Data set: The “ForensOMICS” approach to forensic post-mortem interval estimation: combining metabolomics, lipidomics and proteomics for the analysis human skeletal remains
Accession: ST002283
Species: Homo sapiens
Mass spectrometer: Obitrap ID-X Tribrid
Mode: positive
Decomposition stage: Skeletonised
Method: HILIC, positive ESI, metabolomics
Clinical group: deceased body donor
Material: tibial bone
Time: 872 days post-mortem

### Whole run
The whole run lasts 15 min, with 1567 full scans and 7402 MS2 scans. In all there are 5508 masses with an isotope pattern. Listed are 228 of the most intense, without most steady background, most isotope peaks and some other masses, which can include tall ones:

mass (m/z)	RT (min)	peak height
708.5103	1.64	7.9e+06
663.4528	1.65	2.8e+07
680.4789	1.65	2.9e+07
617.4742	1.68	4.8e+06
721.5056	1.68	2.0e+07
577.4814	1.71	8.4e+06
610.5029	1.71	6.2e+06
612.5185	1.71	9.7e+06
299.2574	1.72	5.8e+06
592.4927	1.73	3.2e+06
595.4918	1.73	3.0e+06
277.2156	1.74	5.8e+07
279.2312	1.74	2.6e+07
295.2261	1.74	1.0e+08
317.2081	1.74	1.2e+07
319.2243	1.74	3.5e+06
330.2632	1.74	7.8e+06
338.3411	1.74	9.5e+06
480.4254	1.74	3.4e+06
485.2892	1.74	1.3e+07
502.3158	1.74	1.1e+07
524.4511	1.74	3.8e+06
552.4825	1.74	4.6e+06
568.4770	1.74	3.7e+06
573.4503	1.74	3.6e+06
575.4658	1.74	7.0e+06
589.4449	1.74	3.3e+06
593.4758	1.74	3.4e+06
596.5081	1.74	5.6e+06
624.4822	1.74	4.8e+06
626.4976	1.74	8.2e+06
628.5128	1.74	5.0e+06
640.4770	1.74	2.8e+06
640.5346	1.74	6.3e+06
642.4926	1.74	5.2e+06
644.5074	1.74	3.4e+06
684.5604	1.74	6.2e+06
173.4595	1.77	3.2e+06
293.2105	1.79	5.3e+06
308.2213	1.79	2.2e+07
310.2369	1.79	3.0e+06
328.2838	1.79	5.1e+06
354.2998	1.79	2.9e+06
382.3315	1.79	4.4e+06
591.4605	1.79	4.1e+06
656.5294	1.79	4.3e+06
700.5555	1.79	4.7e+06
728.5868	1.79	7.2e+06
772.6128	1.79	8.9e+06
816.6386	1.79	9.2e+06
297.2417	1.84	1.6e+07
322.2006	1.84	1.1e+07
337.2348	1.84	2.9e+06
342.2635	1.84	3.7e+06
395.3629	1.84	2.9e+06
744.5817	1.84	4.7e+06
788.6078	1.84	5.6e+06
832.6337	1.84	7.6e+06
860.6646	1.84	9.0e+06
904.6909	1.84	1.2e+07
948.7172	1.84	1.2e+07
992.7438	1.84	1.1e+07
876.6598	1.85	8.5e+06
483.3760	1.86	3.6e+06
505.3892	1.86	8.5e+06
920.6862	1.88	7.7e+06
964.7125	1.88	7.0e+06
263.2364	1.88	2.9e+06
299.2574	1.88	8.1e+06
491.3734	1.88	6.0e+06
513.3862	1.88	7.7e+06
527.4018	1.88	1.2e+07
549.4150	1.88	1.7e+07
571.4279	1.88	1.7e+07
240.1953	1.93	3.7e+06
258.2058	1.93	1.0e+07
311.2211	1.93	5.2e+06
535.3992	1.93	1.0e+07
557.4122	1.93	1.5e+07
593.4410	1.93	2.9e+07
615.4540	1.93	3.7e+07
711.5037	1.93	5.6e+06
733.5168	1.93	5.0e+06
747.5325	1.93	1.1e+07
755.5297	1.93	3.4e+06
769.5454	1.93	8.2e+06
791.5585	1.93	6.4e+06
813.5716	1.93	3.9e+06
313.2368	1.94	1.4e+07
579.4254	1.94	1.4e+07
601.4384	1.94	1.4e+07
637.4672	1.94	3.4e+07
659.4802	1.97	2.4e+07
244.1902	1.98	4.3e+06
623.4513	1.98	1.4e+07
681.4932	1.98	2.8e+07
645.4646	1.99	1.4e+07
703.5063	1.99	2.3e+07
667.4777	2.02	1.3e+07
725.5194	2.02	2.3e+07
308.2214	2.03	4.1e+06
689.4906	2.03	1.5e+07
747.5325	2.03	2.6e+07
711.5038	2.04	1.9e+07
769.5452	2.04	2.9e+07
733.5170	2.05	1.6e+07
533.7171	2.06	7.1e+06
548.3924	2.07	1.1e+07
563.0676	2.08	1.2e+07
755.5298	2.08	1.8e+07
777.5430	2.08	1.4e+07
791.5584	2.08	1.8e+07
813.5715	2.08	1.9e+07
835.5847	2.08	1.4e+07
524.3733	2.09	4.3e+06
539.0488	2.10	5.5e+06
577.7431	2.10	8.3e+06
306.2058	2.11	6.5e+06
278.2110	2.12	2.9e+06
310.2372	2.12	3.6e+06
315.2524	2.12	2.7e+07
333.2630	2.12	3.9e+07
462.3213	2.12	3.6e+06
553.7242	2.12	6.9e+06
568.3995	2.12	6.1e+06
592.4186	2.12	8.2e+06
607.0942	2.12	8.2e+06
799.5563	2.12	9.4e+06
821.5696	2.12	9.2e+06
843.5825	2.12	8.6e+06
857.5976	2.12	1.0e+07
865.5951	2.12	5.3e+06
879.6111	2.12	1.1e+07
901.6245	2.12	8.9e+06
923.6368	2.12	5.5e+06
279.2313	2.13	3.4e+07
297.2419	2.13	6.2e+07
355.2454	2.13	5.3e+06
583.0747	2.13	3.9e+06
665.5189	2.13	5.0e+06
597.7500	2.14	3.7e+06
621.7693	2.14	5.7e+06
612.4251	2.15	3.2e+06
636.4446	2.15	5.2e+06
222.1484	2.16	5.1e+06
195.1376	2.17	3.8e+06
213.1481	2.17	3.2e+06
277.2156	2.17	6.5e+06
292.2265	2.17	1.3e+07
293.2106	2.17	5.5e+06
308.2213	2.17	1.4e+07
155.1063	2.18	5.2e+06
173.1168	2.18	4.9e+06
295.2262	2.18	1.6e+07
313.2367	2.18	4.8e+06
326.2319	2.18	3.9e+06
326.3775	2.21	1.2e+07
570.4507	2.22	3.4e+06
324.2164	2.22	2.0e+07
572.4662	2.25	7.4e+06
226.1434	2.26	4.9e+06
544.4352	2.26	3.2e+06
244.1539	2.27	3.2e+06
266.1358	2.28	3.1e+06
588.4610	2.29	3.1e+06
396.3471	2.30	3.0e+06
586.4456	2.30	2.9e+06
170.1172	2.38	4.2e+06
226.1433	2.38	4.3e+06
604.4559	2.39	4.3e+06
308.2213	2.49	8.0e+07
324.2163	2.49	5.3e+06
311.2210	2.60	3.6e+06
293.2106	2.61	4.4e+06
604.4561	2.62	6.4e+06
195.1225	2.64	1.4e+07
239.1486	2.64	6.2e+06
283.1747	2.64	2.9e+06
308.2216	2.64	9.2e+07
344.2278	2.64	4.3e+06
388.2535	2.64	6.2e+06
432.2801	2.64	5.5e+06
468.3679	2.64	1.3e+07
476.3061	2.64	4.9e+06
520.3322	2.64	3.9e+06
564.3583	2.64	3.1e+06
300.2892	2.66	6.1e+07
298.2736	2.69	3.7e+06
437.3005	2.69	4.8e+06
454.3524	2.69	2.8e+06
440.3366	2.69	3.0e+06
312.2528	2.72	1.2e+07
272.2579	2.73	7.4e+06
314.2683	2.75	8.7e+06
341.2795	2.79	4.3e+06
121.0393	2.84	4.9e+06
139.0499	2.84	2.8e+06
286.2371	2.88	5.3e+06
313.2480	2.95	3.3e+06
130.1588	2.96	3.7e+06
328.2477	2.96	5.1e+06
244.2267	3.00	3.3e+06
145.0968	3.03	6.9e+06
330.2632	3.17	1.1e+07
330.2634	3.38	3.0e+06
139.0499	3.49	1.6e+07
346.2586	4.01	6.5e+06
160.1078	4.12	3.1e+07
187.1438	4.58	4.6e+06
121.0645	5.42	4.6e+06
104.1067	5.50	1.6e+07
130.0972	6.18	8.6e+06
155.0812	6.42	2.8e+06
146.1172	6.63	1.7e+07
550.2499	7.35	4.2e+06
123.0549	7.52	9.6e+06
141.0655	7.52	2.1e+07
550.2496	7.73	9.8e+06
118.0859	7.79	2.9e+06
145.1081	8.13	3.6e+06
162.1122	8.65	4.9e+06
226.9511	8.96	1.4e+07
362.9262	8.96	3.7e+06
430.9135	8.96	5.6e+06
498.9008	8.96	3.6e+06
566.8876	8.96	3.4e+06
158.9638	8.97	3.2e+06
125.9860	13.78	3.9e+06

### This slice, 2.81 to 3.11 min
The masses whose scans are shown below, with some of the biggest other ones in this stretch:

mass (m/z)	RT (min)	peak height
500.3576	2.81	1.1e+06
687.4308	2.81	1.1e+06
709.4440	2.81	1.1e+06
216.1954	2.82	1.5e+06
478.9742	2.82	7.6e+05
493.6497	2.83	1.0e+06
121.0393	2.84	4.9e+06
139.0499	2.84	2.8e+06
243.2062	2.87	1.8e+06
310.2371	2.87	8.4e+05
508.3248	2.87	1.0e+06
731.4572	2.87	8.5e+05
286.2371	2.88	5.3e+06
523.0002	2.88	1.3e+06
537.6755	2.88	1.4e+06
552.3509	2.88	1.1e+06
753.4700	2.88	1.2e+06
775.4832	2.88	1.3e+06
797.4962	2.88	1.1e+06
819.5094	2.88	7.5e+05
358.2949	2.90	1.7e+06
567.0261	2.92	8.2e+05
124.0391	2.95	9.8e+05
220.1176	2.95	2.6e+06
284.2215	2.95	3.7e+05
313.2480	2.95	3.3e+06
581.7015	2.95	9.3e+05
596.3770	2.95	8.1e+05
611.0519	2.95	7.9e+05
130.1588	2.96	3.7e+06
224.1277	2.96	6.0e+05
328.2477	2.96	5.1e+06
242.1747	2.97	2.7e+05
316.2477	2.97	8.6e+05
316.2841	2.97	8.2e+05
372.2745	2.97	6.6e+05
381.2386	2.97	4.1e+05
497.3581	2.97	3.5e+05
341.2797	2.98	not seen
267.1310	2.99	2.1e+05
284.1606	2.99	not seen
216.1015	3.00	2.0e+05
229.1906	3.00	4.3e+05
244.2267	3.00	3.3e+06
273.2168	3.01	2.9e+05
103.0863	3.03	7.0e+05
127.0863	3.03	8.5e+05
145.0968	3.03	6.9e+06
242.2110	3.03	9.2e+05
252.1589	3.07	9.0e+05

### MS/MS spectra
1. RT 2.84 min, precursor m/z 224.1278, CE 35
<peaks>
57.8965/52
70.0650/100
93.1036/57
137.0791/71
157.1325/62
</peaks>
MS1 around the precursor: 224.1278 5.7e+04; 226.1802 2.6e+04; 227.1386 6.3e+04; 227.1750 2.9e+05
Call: Ion formula probably C12H18NO3+. Much of the strong signal is not assigned to this ion.

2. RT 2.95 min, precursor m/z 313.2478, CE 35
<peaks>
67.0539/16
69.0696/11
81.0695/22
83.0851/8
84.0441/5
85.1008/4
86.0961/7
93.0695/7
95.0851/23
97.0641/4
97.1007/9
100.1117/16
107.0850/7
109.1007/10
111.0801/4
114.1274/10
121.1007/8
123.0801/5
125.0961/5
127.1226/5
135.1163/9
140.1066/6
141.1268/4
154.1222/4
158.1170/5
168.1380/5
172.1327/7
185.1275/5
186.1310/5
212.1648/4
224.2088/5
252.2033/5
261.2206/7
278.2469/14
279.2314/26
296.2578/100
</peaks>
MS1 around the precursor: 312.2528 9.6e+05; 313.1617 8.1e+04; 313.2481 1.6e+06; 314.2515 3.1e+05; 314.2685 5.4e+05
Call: The ion is C17H33N2O3+. A better scan would help confirm this. Much of the strong signal is not assigned to this ion.

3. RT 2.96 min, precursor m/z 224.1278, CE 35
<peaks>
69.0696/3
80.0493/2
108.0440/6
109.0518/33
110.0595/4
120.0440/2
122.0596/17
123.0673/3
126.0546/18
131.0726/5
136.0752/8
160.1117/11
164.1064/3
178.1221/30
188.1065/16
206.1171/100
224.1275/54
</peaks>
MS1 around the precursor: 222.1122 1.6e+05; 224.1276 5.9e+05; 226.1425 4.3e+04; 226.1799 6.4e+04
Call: The ion is C12H18NO3+. (p = 1.00).
Peaks: 108.0440 = C6H6NO+; 109.0518 = C6H7NO+•; 122.0596 = C7H8NO+; 126.0546 = C6H8NO2+; 136.0752 = C8H10NO+; 160.1117 = C11H14N+; 178.1221 = C11H16NO+; 188.1065 = C12H14NO+; 206.1171 = C12H16NO2+; 224.1275 = C12H18NO3+ (precursor)

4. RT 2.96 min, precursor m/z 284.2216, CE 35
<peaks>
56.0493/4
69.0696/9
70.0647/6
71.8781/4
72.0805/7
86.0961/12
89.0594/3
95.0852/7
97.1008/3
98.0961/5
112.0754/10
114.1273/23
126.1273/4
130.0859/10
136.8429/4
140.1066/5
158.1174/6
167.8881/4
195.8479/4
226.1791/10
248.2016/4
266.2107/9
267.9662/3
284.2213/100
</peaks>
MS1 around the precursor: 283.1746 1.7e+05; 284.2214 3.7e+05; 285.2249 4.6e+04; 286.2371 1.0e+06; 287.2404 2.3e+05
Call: The ion is C16H30NO3+. (p = 0.94).
Peaks: 56.0493 = C3H6N+; 69.0696 = C5H9+; 70.0647 = C4H8N+; 72.0805 = C4H10N+; 86.0961 = C5H12N+; 95.0852 = C7H11+; 97.1008 = C7H13+; 98.0961 = C6H12N+; 112.0754 = C6H10NO+; 114.1273 = C7H16N+; 126.1273 = C8H16N+; 130.0859 = C6H12NO2+; 140.1066 = C8H14NO+; 158.1174 = C8H16NO2+; 226.1791 = C13H24NO2+; 266.2107 = C16H28NO2+; 284.2213 = C16H30NO3+ (precursor)

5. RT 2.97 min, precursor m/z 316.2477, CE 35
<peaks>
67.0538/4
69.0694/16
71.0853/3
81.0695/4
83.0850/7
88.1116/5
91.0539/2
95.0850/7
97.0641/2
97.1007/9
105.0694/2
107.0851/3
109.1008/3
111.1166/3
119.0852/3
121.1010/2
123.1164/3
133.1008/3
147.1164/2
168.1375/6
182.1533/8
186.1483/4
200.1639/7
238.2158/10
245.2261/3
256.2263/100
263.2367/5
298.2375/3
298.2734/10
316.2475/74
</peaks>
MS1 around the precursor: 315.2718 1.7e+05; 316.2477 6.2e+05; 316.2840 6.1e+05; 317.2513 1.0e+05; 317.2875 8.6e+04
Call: The ion is C17H34NO4+. (p = 0.96).
Peaks: 69.0694 = C5H9+; 81.0695 = C6H9+; 83.0850 = C6H11+; 88.1116 = C5H14N+; 95.0850 = C7H11+; 97.1007 = C7H13+; 168.1375 = C10H18NO+; 182.1533 = C11H20NO+; 200.1639 = C11H22NO2+; 238.2158 = C15H28NO+; 256.2263 = C15H30NO2+; 316.2475 = C17H34NO4+ (precursor)

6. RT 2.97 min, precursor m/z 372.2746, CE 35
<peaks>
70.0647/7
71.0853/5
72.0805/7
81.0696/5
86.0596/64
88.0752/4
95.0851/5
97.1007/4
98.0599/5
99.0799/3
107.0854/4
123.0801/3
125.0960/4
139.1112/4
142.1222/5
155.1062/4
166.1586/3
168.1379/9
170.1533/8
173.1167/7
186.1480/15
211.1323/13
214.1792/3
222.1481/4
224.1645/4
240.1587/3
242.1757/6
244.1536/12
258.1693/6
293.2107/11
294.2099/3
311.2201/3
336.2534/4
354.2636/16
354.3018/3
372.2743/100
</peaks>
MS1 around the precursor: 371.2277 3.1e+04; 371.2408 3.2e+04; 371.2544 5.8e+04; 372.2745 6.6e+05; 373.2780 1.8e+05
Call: Ion formula probably C20H38NO5+. A better scan would help confirm this. (p = 0.72).
Peaks: 70.0647 = C4H8N+; 71.0853 = C5H11+; 72.0805 = C4H10N+; 81.0696 = C6H9+; 86.0596 = C4H8NO+; 88.0752 = C4H10NO+; 95.0851 = C7H11+; 97.1007 = C7H13+; 98.0599 = C5H8NO+; 99.0799 = C6H11O+; 107.0854 = C8H11+; 123.0801 = C8H11O+; 125.0960 = C8H13O+; 139.1112 = C9H15O+; 142.1222 = C8H16NO+; 155.1062 = C9H15O2+; 166.1586 = C11H20N+; 168.1379 = C10H18NO+; 170.1533 = C10H20NO+; 173.1167 = C9H17O3+; 186.1480 = C10H20NO2+; 211.1323 = C12H19O3+; 214.1792 = C12H24NO2+; 224.1645 = C13H22NO2+; 240.1587 = C13H22NO3+; 244.1536 = C12H22NO4+; 258.1693 = C13H24NO4+; 293.2107 = C18H29O3+; 311.2201 = C18H31O4+; 354.2636 = C20H36NO4+; 372.2743 = C20H38NO5+ (precursor)

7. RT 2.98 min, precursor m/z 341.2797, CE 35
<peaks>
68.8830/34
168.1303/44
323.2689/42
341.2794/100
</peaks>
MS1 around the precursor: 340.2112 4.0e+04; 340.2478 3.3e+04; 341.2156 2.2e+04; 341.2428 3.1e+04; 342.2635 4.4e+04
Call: Ion formula probably C19H37N2O3+. A better scan would help confirm this.

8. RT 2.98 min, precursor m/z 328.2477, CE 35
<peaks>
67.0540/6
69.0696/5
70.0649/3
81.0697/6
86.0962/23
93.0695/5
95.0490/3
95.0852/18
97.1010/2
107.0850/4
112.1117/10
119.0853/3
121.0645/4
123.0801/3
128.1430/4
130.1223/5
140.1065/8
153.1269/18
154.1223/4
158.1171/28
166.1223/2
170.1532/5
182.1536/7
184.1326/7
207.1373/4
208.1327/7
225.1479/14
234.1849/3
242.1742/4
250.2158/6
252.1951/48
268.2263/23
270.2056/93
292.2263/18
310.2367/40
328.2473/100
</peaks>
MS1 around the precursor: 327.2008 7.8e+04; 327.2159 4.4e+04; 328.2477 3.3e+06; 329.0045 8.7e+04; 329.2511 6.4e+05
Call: The ion is C18H34NO4+. (p = 0.99).
Peaks: 67.0540 = C5H7+; 69.0696 = C5H9+; 81.0697 = C6H9+; 86.0962 = C5H12N+; 93.0695 = C7H9+; 95.0852 = C7H11+; 107.0850 = C8H11+; 112.1117 = C7H14N+; 121.0645 = C8H9O+; 128.1430 = C8H18N+; 130.1223 = C7H16NO+; 140.1065 = C8H14NO+; 153.1269 = C10H17O+; 154.1223 = C9H16NO+; 158.1171 = C8H16NO2+; 170.1532 = C10H20NO+; 182.1536 = C11H20NO+; 184.1326 = C10H18NO2+; 225.1479 = C13H21O3+; 242.1742 = C13H24NO3+; 250.2158 = C16H28NO+; 252.1951 = C15H26NO2+; 268.2263 = C16H30NO2+; 270.2056 = C15H28NO3+; 292.2263 = C18H30NO2+; 310.2367 = C18H32NO3+; 328.2473 = C18H34NO4+ (precursor)

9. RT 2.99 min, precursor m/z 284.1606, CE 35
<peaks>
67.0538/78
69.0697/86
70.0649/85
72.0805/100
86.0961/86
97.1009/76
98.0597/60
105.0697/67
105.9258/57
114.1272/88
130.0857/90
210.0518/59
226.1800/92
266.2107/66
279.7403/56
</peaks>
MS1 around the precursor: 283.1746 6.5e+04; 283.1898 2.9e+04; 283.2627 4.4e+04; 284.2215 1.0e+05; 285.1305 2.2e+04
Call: Ion formula probably C13H22N3O4+. A better scan would help confirm this. (p = 0.75).
Peaks: 67.0538 = C5H7+; 69.0697 = C5H9+; 70.0649 = C4H8N+; 72.0805 = C4H10N+; 86.0961 = C5H12N+; 97.1009 = C7H13+; 98.0597 = C5H8NO+; 105.0697 = C8H9+; 114.1272 = C7H16N+; 130.0857 = C6H12NO2+

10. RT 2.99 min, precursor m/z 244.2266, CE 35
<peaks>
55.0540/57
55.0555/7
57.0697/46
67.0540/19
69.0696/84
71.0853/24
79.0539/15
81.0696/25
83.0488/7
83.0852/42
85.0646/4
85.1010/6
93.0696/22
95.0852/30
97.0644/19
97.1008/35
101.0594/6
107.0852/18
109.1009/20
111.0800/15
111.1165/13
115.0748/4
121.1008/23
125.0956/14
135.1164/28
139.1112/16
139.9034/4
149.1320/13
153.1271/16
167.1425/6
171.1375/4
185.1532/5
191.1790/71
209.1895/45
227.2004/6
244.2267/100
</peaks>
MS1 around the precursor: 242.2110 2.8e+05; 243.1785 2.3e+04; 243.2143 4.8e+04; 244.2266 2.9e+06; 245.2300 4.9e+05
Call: The ion is C14H30NO2+. (p = 1.00). Class: Fatty Acyls.
Peaks: 55.0540 = C4H7+; 57.0697 = C4H9+; 67.0540 = C5H7+; 69.0696 = C5H9+; 71.0853 = C5H11+; 79.0539 = C6H7+; 81.0696 = C6H9+; 83.0488 = C5H7O+; 83.0852 = C6H11+; 85.0646 = C5H9O+; 85.1010 = C6H13+; 93.0696 = C7H9+; 95.0852 = C7H11+; 97.0644 = C6H9O+; 97.1008 = C7H13+; 101.0594 = C5H9O2+; 107.0852 = C8H11+; 109.1009 = C8H13+; 111.0800 = C7H11O+; 111.1165 = C8H15+; 115.0748 = C6H11O2+; 121.1008 = C9H13+; 125.0956 = C8H13O+; 149.1320 = C11H17+; 167.1425 = C11H19O+; 171.1375 = C10H19O2+; 185.1532 = C11H21O2+; 191.1790 = C14H23+; 209.1895 = C14H25O+; 227.2004 = C14H27O2+; 244.2267 = C14H30NO2+ (precursor)

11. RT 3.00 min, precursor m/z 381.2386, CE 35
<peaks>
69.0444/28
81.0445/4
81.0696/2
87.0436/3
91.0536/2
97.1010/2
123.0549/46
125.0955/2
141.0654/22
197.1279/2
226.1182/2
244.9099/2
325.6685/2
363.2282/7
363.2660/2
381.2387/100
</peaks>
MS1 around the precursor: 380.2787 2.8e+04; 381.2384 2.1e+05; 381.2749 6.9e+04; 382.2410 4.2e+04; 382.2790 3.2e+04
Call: Mass differences fit H2O to 363.2282. Ranked ion formulas (unconfirmed): C20H33N2O5+ 0.38.

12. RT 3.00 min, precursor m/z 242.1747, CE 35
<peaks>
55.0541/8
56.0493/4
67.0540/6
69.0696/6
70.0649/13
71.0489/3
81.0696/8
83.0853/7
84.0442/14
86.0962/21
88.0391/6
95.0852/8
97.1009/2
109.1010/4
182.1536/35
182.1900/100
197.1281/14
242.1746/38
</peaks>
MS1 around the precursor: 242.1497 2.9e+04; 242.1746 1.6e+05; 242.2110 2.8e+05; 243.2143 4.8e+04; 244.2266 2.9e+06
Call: Ion formula probably C13H24NO3+. (p = 0.81) The spectrum may be mixed.
Peaks: 55.0541 = C4H7+; 67.0540 = C5H7+; 69.0696 = C5H9+; 70.0649 = C4H8N+; 81.0696 = C6H9+; 83.0853 = C6H11+; 84.0442 = C4H6NO+; 86.0962 = C5H12N+; 88.0391 = C3H6NO2+; 95.0852 = C7H11+; 109.1010 = C8H13+; 182.1536 = C11H20NO+; 242.1746 = C13H24NO3+ (precursor)

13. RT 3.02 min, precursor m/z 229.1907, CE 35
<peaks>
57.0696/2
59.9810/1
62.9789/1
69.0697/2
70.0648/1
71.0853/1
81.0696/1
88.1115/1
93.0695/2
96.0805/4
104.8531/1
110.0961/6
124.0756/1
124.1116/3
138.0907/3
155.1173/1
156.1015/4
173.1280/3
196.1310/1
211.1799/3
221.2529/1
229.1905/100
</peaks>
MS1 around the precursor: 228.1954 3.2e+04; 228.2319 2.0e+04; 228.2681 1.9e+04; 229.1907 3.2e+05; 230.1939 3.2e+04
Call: C12H25N2O2+; most likely C12H24N2O2 as [M+H]+. No structure assigned. (p = 0.73).
Peaks: 57.0696 = C4H9+; 69.0697 = C5H9+; 70.0648 = C4H8N+; 71.0853 = C5H11+; 81.0696 = C6H9+; 88.1115 = C5H14N+; 93.0695 = C7H9+; 96.0805 = C6H10N+; 110.0961 = C7H12N+; 124.0756 = C7H10NO+; 124.1116 = C8H14N+; 155.1173 = C8H15N2O+; 156.1015 = C8H14NO2+; 173.1280 = C8H17N2O2+; 211.1799 = C12H23N2O+; 229.1905 = C12H25N2O2+ (precursor)

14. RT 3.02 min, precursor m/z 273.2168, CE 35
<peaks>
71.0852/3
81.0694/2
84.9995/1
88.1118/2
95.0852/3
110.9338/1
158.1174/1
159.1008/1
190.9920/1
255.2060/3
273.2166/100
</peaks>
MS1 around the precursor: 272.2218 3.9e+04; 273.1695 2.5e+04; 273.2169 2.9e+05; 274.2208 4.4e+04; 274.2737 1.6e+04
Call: The ion is C14H29N2O3+. (p = 0.98).
Peaks: 71.0852 = C5H11+; 81.0694 = C6H9+; 88.1118 = C5H14N+; 95.0852 = C7H11+; 158.1174 = C8H16NO2+; 159.1008 = C8H15O3+; 255.2060 = C14H27N2O2+; 273.2166 = C14H29N2O3+ (precursor)

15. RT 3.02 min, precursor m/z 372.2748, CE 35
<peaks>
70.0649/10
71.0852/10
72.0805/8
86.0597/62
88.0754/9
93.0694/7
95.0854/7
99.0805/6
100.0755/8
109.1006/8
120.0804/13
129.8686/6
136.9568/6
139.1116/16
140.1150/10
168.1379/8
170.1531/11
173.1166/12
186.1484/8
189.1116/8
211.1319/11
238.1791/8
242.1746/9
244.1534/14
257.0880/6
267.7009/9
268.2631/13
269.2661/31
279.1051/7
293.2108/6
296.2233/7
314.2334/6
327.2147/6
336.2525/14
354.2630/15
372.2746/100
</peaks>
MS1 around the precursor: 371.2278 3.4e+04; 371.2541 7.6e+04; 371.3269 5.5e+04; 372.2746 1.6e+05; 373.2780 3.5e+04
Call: Ion formula probably C20H38NO5+. A better scan would help confirm this. (p = 0.73).
Peaks: 70.0649 = C4H8N+; 71.0852 = C5H11+; 72.0805 = C4H10N+; 86.0597 = C4H8NO+; 88.0754 = C4H10NO+; 93.0694 = C7H9+; 95.0854 = C7H11+; 99.0805 = C6H11O+; 100.0755 = C5H10NO+; 109.1006 = C8H13+; 120.0804 = C8H10N+; 139.1116 = C9H15O+; 168.1379 = C10H18NO+; 170.1531 = C10H20NO+; 173.1166 = C9H17O3+; 186.1484 = C10H20NO2+; 189.1116 = C9H17O4+; 211.1319 = C12H19O3+; 238.1791 = C14H24NO2+; 242.1746 = C13H24NO3+; 244.1534 = C12H22NO4+; 268.2631 = C17H34NO+; 293.2108 = C18H29O3+; 327.2147 = C18H31O5+; 336.2525 = C20H34NO3+; 354.2630 = C20H36NO4+; 372.2746 = C20H38NO5+ (precursor)

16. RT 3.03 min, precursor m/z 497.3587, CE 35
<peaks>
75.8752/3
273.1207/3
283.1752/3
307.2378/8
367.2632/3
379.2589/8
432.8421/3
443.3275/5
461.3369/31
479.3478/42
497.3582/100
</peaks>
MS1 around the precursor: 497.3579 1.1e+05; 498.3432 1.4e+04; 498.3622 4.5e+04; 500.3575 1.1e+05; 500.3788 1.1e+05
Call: Ion formula probably C27H49N2O6+. (p = 0.77).
Peaks: 307.2378 = C18H31N2O2+; 379.2589 = C21H35N2O4+; 461.3369 = C27H45N2O4+; 497.3582 = C27H49N2O6+ (precursor)

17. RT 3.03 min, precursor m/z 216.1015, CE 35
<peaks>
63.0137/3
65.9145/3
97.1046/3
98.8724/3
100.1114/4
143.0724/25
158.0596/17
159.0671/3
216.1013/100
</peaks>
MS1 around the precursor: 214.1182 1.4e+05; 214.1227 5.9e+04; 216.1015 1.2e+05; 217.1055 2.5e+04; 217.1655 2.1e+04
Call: C13H14NO2+; most likely C13H13NO2 as [M+H]+. No structure assigned. (p = 0.94). Class: Quinolines and derivatives.
Peaks: 143.0724 = C10H9N+•; 158.0596 = C10H8NO+; 159.0671 = C10H9NO+•; 216.1013 = C13H14NO2+ (precursor)

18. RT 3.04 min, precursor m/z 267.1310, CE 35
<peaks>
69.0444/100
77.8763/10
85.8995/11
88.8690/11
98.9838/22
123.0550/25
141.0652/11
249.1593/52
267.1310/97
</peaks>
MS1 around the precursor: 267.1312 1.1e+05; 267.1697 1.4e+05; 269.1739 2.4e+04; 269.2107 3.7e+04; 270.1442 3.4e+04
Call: Ion formula probably C11H20N2NaO4+. A better scan would help confirm this. (p = 0.87) The spectrum may be mixed.
Peaks: 69.0444 = C3H5N2+; 123.0550 = C6H7N2O+; 141.0652 = C6H9N2O2+; 267.1310 = C11H20N2NaO4+ (precursor)

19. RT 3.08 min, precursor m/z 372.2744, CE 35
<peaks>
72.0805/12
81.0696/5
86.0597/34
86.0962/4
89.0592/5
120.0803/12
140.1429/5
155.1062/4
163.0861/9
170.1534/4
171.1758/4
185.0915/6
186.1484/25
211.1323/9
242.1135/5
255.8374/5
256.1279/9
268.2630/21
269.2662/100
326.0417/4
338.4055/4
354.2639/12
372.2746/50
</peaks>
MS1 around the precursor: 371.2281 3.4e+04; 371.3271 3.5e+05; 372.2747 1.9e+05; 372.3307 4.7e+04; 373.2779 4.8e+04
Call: Ion formula probably C20H38NO5+. A better scan would help confirm this.

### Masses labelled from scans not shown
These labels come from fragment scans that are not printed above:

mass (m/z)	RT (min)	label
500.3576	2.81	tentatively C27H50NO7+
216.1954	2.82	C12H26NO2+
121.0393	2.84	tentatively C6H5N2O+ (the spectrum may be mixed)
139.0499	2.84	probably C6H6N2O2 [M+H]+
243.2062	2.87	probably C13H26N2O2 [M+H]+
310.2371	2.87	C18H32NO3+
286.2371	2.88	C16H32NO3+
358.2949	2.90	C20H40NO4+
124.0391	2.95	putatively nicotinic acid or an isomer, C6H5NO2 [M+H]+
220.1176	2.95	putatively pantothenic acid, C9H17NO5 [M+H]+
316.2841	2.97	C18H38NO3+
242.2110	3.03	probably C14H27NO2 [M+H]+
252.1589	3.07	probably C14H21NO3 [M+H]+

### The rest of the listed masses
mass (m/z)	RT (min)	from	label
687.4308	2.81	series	probably an ethoxylated polymer, in a series with steps of C2H4O
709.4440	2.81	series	probably an ethoxylated polymer, in a series with steps of C2H4O
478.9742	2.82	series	probably an ethoxylated polymer, in a series with steps of C2H4O
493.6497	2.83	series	probably an ethoxylated polymer, in a series with steps of C2H4O
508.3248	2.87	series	probably an ethoxylated polymer, in a series with steps of C2H4O
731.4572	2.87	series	probably an ethoxylated polymer, in a series with steps of C2H4O
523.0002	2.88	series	probably an ethoxylated polymer, in a series with steps of C2H4O
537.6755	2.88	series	probably an ethoxylated polymer, in a series with steps of C2H4O
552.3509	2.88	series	probably an ethoxylated polymer, in a series with steps of C2H4O
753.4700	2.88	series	probably an ethoxylated polymer, in a series with steps of C2H4O
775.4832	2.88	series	probably an ethoxylated polymer, in a series with steps of C2H4O
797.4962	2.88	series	probably an ethoxylated polymer, in a series with steps of C2H4O
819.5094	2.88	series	probably an ethoxylated polymer, in a series with steps of C2H4O
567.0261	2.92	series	probably an ethoxylated polymer, in a series with steps of C2H4O
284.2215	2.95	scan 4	C16H30NO3+
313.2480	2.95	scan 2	probably C17H33N2O3+ (the spectrum may be mixed)
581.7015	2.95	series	probably an ethoxylated polymer, in a series with steps of C2H4O
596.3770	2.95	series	probably an ethoxylated polymer, in a series with steps of C2H4O
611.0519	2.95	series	probably an ethoxylated polymer, in a series with steps of C2H4O
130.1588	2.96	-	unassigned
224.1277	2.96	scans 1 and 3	tentatively C12H18NO3+ (the spectrum may be mixed)
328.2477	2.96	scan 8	C18H34NO4+
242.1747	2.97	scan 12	tentatively C13H24NO3+ (the spectrum may be mixed)
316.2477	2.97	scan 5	C17H34NO4+
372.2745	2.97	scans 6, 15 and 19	tentatively C20H38NO5+
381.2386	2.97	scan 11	unassigned
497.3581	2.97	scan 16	tentatively C27H49N2O6+
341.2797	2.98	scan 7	tentatively C19H37N2O3+ (not in the survey scan, so doubtful)
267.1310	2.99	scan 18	tentatively C11H20N2NaO4+ (the spectrum may be mixed)
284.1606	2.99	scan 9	tentatively C13H22N3O4+ (not in the survey scan, so doubtful)
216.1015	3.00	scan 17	probably C13H13NO2 [M+H]+
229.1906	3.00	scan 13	probably C12H24N2O2 [M+H]+
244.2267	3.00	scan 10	C14H30NO2+
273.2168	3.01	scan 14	C14H29N2O3+
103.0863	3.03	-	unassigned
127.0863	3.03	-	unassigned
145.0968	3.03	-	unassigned